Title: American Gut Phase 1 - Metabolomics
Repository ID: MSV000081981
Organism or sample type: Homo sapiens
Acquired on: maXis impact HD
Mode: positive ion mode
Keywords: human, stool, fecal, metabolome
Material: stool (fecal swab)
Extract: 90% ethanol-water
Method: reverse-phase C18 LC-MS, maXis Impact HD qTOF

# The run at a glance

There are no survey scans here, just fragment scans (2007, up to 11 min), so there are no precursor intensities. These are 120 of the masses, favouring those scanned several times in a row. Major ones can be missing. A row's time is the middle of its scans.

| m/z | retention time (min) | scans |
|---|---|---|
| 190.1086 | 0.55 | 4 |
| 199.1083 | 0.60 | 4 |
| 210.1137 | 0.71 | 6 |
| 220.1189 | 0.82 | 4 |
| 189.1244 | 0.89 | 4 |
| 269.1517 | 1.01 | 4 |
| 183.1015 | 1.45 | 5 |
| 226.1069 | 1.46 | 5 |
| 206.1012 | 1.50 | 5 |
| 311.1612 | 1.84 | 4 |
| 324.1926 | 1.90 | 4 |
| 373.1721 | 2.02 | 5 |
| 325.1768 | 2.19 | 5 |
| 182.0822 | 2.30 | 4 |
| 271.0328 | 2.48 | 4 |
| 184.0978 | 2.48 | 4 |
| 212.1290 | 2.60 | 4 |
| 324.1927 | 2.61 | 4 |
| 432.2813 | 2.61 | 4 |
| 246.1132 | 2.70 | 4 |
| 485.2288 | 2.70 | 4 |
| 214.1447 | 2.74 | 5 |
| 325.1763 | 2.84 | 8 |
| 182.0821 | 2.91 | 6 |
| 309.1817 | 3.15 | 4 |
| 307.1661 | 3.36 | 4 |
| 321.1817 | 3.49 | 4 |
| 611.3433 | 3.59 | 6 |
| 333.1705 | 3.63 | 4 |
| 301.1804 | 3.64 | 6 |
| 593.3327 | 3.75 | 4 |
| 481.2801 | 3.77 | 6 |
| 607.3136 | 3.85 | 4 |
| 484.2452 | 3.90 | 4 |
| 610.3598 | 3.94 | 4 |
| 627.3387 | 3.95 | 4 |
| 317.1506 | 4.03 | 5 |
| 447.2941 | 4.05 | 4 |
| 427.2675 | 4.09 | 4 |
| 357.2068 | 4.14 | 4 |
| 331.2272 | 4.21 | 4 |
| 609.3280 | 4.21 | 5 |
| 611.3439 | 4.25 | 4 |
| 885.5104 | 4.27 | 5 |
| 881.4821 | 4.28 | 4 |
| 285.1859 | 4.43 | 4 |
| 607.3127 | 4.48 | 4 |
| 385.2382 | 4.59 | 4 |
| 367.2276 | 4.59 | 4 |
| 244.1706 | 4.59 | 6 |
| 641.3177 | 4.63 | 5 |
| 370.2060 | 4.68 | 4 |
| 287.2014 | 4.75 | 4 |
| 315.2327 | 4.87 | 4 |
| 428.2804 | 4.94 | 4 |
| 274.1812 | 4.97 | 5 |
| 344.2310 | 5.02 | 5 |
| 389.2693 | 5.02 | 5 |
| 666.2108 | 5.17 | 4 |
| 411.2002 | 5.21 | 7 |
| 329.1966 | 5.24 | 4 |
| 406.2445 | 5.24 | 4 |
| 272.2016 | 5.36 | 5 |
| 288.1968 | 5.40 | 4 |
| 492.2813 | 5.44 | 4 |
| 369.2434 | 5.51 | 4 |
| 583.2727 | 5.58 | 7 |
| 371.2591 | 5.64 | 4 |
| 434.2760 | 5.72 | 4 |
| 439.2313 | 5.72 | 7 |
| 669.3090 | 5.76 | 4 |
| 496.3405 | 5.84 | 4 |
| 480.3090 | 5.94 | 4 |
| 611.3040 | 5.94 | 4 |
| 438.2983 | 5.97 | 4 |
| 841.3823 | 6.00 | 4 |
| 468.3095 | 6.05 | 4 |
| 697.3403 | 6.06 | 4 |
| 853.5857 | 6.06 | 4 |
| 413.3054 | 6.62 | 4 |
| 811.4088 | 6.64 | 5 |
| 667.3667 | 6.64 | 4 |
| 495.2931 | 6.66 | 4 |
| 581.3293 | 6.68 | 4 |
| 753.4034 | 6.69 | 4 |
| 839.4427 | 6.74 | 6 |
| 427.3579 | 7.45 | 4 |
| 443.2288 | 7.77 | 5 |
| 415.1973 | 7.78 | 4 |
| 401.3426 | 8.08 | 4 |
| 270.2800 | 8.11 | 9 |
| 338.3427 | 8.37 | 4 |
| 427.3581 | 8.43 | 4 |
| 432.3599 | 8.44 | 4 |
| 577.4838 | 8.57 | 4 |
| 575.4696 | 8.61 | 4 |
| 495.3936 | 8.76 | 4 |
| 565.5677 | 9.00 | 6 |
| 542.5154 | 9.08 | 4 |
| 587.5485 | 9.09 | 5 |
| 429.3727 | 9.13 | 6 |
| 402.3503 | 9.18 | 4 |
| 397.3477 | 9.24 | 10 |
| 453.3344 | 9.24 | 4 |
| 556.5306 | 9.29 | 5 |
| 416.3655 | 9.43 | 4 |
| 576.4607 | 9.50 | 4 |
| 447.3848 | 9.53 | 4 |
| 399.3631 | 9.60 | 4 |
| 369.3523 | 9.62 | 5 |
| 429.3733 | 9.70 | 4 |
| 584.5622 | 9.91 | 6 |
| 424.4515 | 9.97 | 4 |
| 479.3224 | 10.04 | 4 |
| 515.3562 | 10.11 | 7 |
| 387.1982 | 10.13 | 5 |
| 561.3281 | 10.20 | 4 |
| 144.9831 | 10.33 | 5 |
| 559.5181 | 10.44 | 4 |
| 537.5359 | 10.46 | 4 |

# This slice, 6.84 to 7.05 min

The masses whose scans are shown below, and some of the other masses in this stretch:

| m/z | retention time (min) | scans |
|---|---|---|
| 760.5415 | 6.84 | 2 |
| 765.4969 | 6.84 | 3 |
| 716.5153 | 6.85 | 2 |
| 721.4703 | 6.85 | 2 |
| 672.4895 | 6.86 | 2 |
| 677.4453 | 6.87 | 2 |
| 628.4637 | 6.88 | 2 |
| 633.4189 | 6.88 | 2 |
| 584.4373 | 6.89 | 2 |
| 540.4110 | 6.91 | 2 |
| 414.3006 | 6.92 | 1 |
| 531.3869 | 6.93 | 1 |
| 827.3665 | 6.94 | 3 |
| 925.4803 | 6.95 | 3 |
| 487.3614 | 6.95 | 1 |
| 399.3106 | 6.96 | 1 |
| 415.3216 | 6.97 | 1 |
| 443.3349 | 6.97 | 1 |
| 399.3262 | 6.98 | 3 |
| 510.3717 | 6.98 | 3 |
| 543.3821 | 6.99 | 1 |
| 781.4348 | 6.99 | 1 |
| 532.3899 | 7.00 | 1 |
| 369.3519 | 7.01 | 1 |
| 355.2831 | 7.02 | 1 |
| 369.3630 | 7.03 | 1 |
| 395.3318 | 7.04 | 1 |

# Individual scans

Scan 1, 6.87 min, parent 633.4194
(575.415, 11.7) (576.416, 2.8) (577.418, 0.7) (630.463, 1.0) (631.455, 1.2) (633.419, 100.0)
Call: [M+Na]+ of C31H62O11; probably CCCCCCCCCCCCCOCCOCCOCCOCCOCCOCCOCCOCCOCC(=O)O or a near isomer.
Assigned peaks: m/z 633.419 C31H62NaO11+ (precursor); m/z 575.415 C29H60NaO9+ (loss of C2H2O2)

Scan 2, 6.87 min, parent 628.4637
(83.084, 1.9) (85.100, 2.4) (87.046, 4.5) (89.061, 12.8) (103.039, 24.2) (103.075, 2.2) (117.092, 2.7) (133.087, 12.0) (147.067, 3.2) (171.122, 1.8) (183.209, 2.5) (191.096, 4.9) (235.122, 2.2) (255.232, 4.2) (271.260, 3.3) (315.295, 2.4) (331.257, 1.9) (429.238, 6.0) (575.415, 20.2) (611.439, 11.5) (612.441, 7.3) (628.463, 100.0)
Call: Elutes with scan 1, and the two masses fit one molecule, C31H62O11, as [M+Na]+ there and [M+NH4]+ here. Tentatively CCCCCCCCCCCCCOCCOCCOCCOCCOCCOCCOCCOCCOCC(=O)O or a related isomer (C31H62O11, [M+NH4]+).
Assigned peaks: m/z 628.463 C31H66NO11+ (precursor); m/z 611.439 C31H63O11+ (loss of NH3); m/z 255.232 C16H31O2+; m/z 147.067 C6H11O4+; m/z 133.087 C6H13O3+; m/z 117.092 C6H13O2+; m/z 103.075 C5H11O2+; m/z 103.039 C4H7O3+; m/z 89.061 C4H9O2+

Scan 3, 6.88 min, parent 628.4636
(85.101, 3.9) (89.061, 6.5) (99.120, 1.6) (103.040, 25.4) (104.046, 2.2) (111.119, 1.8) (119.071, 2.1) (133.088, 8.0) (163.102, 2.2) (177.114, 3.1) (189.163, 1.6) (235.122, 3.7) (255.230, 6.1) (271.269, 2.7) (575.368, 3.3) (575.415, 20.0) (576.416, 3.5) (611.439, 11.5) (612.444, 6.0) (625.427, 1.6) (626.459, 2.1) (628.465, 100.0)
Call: Elutes with scan 1, and the two masses fit one molecule, C31H62O11, as [M+Na]+ there and [M+NH4]+ here. The ion is then C31H66NO11+.

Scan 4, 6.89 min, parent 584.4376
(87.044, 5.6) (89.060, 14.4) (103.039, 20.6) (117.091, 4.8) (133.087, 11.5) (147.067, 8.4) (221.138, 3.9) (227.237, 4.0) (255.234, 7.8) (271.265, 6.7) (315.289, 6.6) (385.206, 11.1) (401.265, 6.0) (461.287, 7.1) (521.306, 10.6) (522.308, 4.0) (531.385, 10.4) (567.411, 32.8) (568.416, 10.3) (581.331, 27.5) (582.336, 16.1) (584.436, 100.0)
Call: Fragments with one fitting formula: 147.067 C7H7N4+, 133.087 C6H13O3+, 103.039 C4H7O3+, 89.060 C4H9O2+, 87.044 C4H7O2+. Often a marker: 133.087 (polyethylene glycol unit), 89.060 (polyethylene glycol unit); isomers are possible.

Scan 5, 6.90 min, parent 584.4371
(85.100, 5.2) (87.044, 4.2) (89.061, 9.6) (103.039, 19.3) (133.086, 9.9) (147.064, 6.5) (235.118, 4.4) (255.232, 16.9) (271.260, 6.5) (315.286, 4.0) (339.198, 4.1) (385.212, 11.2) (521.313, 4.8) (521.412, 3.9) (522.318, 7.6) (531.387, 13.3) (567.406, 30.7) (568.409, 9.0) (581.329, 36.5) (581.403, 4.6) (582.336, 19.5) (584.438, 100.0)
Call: Composition C29H62NO10+; not identified further. This scan alone may not settle the call.

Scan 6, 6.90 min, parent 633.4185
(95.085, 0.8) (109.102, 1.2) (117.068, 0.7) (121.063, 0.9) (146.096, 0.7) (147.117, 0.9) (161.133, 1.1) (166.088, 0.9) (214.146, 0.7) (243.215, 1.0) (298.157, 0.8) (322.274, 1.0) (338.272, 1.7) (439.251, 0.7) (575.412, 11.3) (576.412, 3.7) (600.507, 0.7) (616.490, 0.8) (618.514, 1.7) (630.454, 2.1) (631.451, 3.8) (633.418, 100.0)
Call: Ion formula probably C31H62NaO11+. This scan alone may not settle the call.

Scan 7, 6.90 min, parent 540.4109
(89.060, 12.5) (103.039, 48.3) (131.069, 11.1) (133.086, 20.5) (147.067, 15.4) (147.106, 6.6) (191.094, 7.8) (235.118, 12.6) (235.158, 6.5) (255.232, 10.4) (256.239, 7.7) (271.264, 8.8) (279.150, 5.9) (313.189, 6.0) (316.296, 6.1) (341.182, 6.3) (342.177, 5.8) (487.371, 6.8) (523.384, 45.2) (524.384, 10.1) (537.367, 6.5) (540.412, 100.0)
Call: Composition C27H58NO9+; not identified further. Likely class: Carboxylic acids and derivatives.
Assigned peaks: m/z 540.412 C27H58NO9+ (precursor); m/z 524.384 C26H54NO9+ (loss of CH4); m/z 523.384 C27H55O9+ (loss of NH3); m/z 342.177 C13H28NO9+; m/z 341.182 C14H29O9+; m/z 313.189 C13H29O8+; m/z 271.264 C17H35O2+; m/z 255.232 C16H31O2+; m/z 235.158 C14H21NO2+•; m/z 235.118 C10H19O6+; m/z 147.067 C6H11O4+; m/z 133.086 C6H13O3+; m/z 103.039 C4H7O3+; m/z 89.060 C4H9O2+

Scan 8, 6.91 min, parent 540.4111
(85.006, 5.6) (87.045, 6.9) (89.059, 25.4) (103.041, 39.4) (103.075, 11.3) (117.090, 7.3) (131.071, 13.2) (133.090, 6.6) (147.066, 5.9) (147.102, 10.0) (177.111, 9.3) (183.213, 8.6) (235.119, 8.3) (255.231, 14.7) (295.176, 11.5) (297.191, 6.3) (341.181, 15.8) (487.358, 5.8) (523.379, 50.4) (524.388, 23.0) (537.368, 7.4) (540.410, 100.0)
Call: Fragments with one fitting formula: 147.102 C7H15O3+, 87.045 C4H7O2+.

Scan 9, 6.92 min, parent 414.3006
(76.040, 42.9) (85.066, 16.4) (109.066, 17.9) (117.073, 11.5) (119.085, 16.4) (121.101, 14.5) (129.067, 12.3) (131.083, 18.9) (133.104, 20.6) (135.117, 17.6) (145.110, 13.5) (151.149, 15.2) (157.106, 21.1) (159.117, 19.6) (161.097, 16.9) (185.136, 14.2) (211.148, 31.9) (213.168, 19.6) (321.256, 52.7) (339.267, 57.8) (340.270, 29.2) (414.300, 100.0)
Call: Composition C26H40NO3+; not identified further.

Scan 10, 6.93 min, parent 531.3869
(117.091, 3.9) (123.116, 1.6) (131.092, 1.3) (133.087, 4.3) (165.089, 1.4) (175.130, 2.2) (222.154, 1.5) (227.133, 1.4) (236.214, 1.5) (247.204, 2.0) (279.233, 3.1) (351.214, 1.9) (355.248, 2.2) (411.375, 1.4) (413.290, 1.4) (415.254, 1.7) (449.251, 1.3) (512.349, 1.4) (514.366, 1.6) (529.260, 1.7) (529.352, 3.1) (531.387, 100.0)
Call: Ion formula probably C27H56NaO8+. This ion alone may not settle the call.

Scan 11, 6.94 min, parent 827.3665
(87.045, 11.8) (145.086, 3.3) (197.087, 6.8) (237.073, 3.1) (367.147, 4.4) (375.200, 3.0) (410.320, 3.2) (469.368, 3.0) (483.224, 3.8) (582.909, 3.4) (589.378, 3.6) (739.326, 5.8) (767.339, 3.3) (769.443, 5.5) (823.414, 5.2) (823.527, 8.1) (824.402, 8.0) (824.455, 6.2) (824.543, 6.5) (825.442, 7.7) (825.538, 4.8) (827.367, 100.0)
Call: Fragments with one fitting formula: 87.045 C4H7O2+.

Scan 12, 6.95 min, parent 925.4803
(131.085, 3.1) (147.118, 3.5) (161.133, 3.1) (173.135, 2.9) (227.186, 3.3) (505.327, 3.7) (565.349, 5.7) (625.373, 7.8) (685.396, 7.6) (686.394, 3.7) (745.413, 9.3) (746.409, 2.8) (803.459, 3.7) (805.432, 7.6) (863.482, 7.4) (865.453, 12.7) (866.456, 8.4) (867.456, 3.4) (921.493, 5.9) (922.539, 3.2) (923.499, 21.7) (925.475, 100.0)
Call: Fragments with one fitting formula: 161.133 C12H17+, 147.118 C11H15+.

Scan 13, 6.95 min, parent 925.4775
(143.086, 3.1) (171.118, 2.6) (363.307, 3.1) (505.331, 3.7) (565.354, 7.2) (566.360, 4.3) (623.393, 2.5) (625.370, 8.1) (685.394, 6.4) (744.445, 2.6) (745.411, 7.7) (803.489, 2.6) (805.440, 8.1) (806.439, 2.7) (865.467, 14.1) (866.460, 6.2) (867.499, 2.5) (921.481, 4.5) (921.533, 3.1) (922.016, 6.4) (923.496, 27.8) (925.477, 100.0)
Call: Ion formula probably C45H74NaO18+. This scan alone may not settle the call.

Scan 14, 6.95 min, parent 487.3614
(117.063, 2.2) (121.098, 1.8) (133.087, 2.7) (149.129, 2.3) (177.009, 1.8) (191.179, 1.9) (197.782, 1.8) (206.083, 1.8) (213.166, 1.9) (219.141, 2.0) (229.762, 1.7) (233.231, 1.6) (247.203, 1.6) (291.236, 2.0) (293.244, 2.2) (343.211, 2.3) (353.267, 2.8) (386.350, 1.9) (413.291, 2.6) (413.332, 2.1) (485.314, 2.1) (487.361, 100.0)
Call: Composition C25H52NaO7+; not identified further. This ion alone may not settle the call.

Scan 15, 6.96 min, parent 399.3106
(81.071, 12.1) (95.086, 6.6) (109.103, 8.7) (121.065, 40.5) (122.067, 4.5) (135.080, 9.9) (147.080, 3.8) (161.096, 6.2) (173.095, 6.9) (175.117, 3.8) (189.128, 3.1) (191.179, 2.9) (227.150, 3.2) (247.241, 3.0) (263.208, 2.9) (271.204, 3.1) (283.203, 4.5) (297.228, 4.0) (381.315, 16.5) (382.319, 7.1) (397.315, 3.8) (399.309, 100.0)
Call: Fragments with one fitting formula: 109.103 C8H13+, 95.086 C7H11+, 81.071 C6H9+.

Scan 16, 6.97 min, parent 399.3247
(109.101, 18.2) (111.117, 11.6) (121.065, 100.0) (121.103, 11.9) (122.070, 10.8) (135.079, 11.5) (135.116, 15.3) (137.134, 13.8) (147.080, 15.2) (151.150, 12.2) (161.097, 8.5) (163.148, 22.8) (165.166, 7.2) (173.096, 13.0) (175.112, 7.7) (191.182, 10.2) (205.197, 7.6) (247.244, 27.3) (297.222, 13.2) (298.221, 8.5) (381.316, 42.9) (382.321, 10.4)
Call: Ion formula probably C27H43O2+. This scan alone may not settle the call.
Assigned peaks: m/z 381.316 C27H41O+ (loss of H2O); m/z 297.222 C21H29O+; m/z 247.244 C18H31+; m/z 205.197 C15H25+; m/z 163.148 C12H19+; m/z 161.097 C11H13O+; m/z 151.150 C11H19+; m/z 147.080 C10H11O+; m/z 137.134 C10H17+; m/z 121.065 C8H9O+; m/z 111.117 C8H15+
Structure candidates, most likely first: Calcitriol, C=C1C(=CC=C2CCCC3(C)C2CCC3C(C)CCCC(C)(C)O)CC(O)CC1O as [M+H-H2O]+ (0.23); Tacalcitol, C=C1C(=CC=C2CCCC3(C)C2CCC3C(C)CCC(O)C(C)C)CC(O)CC1O as [M+H-H2O]+ (0.07); 1alpha,25-Dihydroxy-previtamin D3, CC1=C(C=CC2=CCCC3(C)C2CCC3C(C)CCCC(C)(C)O)CC(O)CC1O as [M+H-H2O]+ (0.06); 9,10-seco-5,7,10(19),22-cholestatetraene-1,3-diol, C=C1C(=CC=C2CCCC3(C)C2CCC3C(C)C=CCC(C)C)CC(O)CC1O as [M+H]+ (0.04); not listed (0.60)

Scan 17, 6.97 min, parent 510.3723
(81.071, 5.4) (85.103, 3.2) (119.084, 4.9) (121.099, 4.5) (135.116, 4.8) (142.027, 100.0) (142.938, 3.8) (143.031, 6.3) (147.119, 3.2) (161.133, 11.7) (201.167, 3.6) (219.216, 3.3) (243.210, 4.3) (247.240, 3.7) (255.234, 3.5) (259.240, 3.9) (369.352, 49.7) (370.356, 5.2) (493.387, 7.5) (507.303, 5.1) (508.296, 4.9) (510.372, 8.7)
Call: Tentatively CC(C)CCCC(C)C1CCC2C3CC=C4CC(OP(=O)(O)OCCN)CCC4(C)C3CCC12C or a related isomer (C29H52NO4P, [M+H]+). This scan alone may not settle the call.
Assigned peaks: m/z 510.372 C29H53NO4P+ (precursor); m/z 369.352 C27H45+; m/z 161.133 C12H17+; m/z 142.027 C2H9NO4P+; m/z 81.071 C6H9+
Structure candidates, most likely first: CC(C)CCCC(C)C1CCC2C3CC=C4CC(OP(=O)(O)OCCN)CCC4(C)C3CCC12C as [M+H]+ (0.37); CC(C)CCCC(C)C1CCC2C3CC=C4CC(OP5(=O)OCCO5)CCC4(C)C3CCC12C as [M+NH4]+ (0.04); not listed (0.59)

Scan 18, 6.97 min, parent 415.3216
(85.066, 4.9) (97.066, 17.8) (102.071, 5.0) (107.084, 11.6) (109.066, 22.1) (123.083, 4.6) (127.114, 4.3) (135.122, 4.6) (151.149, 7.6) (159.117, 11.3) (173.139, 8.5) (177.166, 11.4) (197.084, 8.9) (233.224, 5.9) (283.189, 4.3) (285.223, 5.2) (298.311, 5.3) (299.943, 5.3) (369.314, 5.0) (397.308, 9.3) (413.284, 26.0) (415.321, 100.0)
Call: Composition C27H43O3+; not identified further.

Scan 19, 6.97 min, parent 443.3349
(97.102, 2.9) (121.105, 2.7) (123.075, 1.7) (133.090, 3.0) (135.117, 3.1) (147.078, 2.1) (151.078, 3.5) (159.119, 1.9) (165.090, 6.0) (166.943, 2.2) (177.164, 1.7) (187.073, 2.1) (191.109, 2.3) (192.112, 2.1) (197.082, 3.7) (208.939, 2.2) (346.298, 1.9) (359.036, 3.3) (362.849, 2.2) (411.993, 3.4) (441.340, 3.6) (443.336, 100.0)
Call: Composition C23H48NaO6+; not identified further. This ion alone may not settle the call.

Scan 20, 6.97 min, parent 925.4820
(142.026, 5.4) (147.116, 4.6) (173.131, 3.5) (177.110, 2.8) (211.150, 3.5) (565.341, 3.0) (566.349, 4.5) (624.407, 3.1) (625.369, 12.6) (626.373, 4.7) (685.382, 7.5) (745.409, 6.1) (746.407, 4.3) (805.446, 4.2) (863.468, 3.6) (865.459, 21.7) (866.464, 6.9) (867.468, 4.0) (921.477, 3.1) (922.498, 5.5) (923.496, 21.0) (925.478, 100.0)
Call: Ion formula probably C45H74NaO18+. This scan alone may not settle the call.

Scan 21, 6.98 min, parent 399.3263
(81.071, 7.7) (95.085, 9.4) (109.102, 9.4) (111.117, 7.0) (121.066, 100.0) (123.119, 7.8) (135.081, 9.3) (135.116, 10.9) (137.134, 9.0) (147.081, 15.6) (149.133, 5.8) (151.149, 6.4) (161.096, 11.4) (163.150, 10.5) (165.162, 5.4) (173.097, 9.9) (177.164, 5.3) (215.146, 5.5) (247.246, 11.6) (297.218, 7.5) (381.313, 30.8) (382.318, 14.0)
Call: Ion C27H43O2+, likely [M+H]+ of C27H42O2; structure open.
Assigned peaks: m/z 173.097 C12H13O+; m/z 161.096 C11H13O+; m/z 151.149 C11H19+; m/z 149.133 C11H17+; m/z 147.081 C10H11O+; m/z 137.134 C10H17+; m/z 135.081 C9H11O+; m/z 121.066 C8H9O+; m/z 111.117 C8H15+; m/z 109.102 C8H13+; m/z 95.085 C7H11+; m/z 81.071 C6H9+
Structure candidates for C27H42O2 [M+H]+, most likely first: CC(C)CCCC(C)(O)C1CCC2C3CCC4=CC(=O)C=CC4(C)C3CCC21C (0.17); 25-hydroxycholest-1,4-dien-3-one, CC(CCCC(C)(C)O)C1CCC2C3CCC4=CC(=O)C=CC4(C)C3CCC12C (0.06); not listed (0.77)

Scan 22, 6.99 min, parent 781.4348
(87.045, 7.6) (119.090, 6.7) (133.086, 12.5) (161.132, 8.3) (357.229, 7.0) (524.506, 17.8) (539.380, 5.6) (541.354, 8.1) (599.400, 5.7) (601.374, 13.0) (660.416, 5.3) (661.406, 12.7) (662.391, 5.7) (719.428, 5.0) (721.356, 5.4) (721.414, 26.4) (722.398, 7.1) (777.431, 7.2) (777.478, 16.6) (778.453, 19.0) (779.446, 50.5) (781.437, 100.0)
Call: Ion formula probably C39H66NaO14+.

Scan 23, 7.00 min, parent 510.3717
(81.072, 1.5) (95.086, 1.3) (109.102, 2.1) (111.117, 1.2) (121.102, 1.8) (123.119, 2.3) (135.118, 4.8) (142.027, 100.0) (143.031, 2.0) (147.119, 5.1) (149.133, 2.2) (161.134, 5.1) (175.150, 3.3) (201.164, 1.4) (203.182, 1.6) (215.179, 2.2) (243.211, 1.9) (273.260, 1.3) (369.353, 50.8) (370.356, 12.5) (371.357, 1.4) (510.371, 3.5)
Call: Level 3: C29H52NO4P | [M+H]+ | CC(C)CCCC(C)C1CCC2C3CC=C4CC(OP(=O)(O)OCCN)CCC4(C)C3CCC12C or isomer.
Assigned peaks: m/z 510.371 C29H53NO4P+ (precursor); m/z 369.353 C27H45+; m/z 273.260 C20H33+; m/z 243.211 C18H27+; m/z 201.164 C15H21+; m/z 161.134 C12H17+; m/z 149.133 C11H17+; m/z 142.027 C2H9NO4P+; m/z 135.118 C10H15+; m/z 121.102 C9H13+; m/z 111.117 C8H15+; m/z 109.102 C8H13+; m/z 95.086 C7H11+

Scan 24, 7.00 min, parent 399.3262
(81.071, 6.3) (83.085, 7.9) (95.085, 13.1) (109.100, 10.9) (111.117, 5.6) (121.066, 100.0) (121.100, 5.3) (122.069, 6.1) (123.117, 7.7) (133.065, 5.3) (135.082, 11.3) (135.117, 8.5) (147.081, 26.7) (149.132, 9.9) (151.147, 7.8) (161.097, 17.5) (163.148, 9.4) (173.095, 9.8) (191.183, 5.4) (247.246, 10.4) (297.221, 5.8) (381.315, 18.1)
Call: Tentative formulas, best first: C27H43O2+, score 0.90. Assuming C27H43O2+: assigned ions: 163.148 C12H19+, 161.097 C11H13O+, 147.081 C10H11O+, 133.065 C9H9O+, 123.117 C9H15+, 121.066 C8H9O+, 111.117 C8H15+, 95.085 C7H11+.

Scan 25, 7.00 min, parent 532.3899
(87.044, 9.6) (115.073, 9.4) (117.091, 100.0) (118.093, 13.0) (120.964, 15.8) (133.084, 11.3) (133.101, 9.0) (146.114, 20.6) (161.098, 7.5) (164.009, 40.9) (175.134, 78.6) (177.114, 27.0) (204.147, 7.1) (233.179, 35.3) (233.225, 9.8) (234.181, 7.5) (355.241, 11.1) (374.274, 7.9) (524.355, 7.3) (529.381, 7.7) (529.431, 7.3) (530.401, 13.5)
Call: Fragments with one fitting formula: 133.101 C10H13+, 87.044 C4H7O2+.

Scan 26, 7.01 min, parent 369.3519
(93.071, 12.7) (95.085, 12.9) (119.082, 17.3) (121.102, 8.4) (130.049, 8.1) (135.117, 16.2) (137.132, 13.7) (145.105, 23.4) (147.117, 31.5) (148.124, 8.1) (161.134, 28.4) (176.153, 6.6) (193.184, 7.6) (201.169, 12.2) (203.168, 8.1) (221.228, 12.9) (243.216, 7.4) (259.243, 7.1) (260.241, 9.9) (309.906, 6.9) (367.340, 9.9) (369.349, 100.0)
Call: Fragments with one fitting formula: 161.134 C12H17+, 147.117 C11H15+, 135.117 C10H15+, 121.102 C9H13+, 119.082 C4H11N2O2+, 95.085 C7H11+, 93.071 C7H9+.

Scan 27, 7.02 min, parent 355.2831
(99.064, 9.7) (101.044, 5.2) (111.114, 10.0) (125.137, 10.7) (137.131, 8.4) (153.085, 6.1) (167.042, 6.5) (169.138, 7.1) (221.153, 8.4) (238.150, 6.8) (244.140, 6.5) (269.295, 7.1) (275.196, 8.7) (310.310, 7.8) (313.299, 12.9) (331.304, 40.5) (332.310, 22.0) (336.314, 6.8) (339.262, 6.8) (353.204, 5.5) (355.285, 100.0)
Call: Ion formula probably C21H39O4+. This scan alone may not settle the call.

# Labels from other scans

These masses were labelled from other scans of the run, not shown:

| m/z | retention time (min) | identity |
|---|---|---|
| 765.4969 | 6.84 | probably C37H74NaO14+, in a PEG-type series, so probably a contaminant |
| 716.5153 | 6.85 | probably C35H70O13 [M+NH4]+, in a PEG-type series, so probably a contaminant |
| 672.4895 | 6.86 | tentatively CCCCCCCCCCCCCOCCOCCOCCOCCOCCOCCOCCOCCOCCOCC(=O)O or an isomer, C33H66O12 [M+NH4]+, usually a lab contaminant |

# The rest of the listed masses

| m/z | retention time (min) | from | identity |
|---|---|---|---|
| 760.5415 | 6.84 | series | probably an ethoxylated polymer, one of a series 44.026 Da apart in neutral mass |
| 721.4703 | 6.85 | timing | probably [M+Na]+ of the molecule that gives 716.5153 (C35H70O13), in a PEG-type series, so probably a contaminant |
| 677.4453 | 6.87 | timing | probably [M+Na]+ of the molecule that gives 672.4895 (C33H66O12), usually a lab contaminant |
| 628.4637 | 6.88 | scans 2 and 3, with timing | probably [M+NH4]+ of the molecule that gives 633.4189 (C31H62O11), usually a lab contaminant |
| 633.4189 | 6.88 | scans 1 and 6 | likely CCCCCCCCCCCCCOCCOCCOCCOCCOCCOCCOCCOCCOCC(=O)O or an isomer, C31H62O11 [M+Na]+, usually a lab contaminant |
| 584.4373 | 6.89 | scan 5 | probably C29H62NO10+, in a PEG-type series, so probably a contaminant |
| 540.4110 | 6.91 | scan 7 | C27H58NO9+, in a PEG-type series, so probably a contaminant |
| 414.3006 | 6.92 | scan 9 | probably C26H40NO3+ |
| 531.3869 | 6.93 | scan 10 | tentatively C27H56NaO8+ |
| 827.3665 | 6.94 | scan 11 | unknown |
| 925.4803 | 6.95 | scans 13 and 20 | tentatively C45H74NaO18+ |
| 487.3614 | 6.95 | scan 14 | probably C25H52NaO7+ |
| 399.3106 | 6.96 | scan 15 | unknown |
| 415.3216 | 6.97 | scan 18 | probably C27H43O3+ |
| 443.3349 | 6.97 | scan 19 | probably C23H48NaO6+ |
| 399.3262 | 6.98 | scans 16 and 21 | probably C27H42O2 [M+H]+ |
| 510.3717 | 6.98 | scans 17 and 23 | tentatively CC(C)CCCC(C)C1CCC2C3CC=C4CC(OP(=O)(O)OCCN)CCC4(C)C3CCC12C or an isomer, C29H52NO4P [M+H]+ |
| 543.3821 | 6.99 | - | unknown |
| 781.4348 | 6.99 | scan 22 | tentatively C39H66NaO14+ |
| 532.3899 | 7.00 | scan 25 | unknown |
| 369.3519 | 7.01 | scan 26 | unknown |
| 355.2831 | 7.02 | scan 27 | tentatively C21H39O4+ |
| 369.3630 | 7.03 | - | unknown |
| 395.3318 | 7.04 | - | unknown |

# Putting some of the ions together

- At 6.85 min, 2 masses probably come from one molecule, C35H70O13, in a PEG-type series, so probably a contaminant: 716.5153 [M+NH4]+ and 721.4703 [M+Na]+.
- At 6.86 min, 2 masses probably come from one molecule, tentatively CCCCCCCCCCCCCOCCOCCOCCOCCOCCOCCOCCOCCOCCOCC(=O)O or an isomer (C33H66O12), usually a lab contaminant: 672.4895 [M+NH4]+ and 677.4453 [M+Na]+.
- At 6.88 min, 2 masses probably come from one molecule, likely CCCCCCCCCCCCCOCCOCCOCCOCCOCCOCCOCCOCCOCC(=O)O or an isomer (C31H62O11), usually a lab contaminant: 633.4189 [M+Na]+ and 628.4637 [M+NH4]+.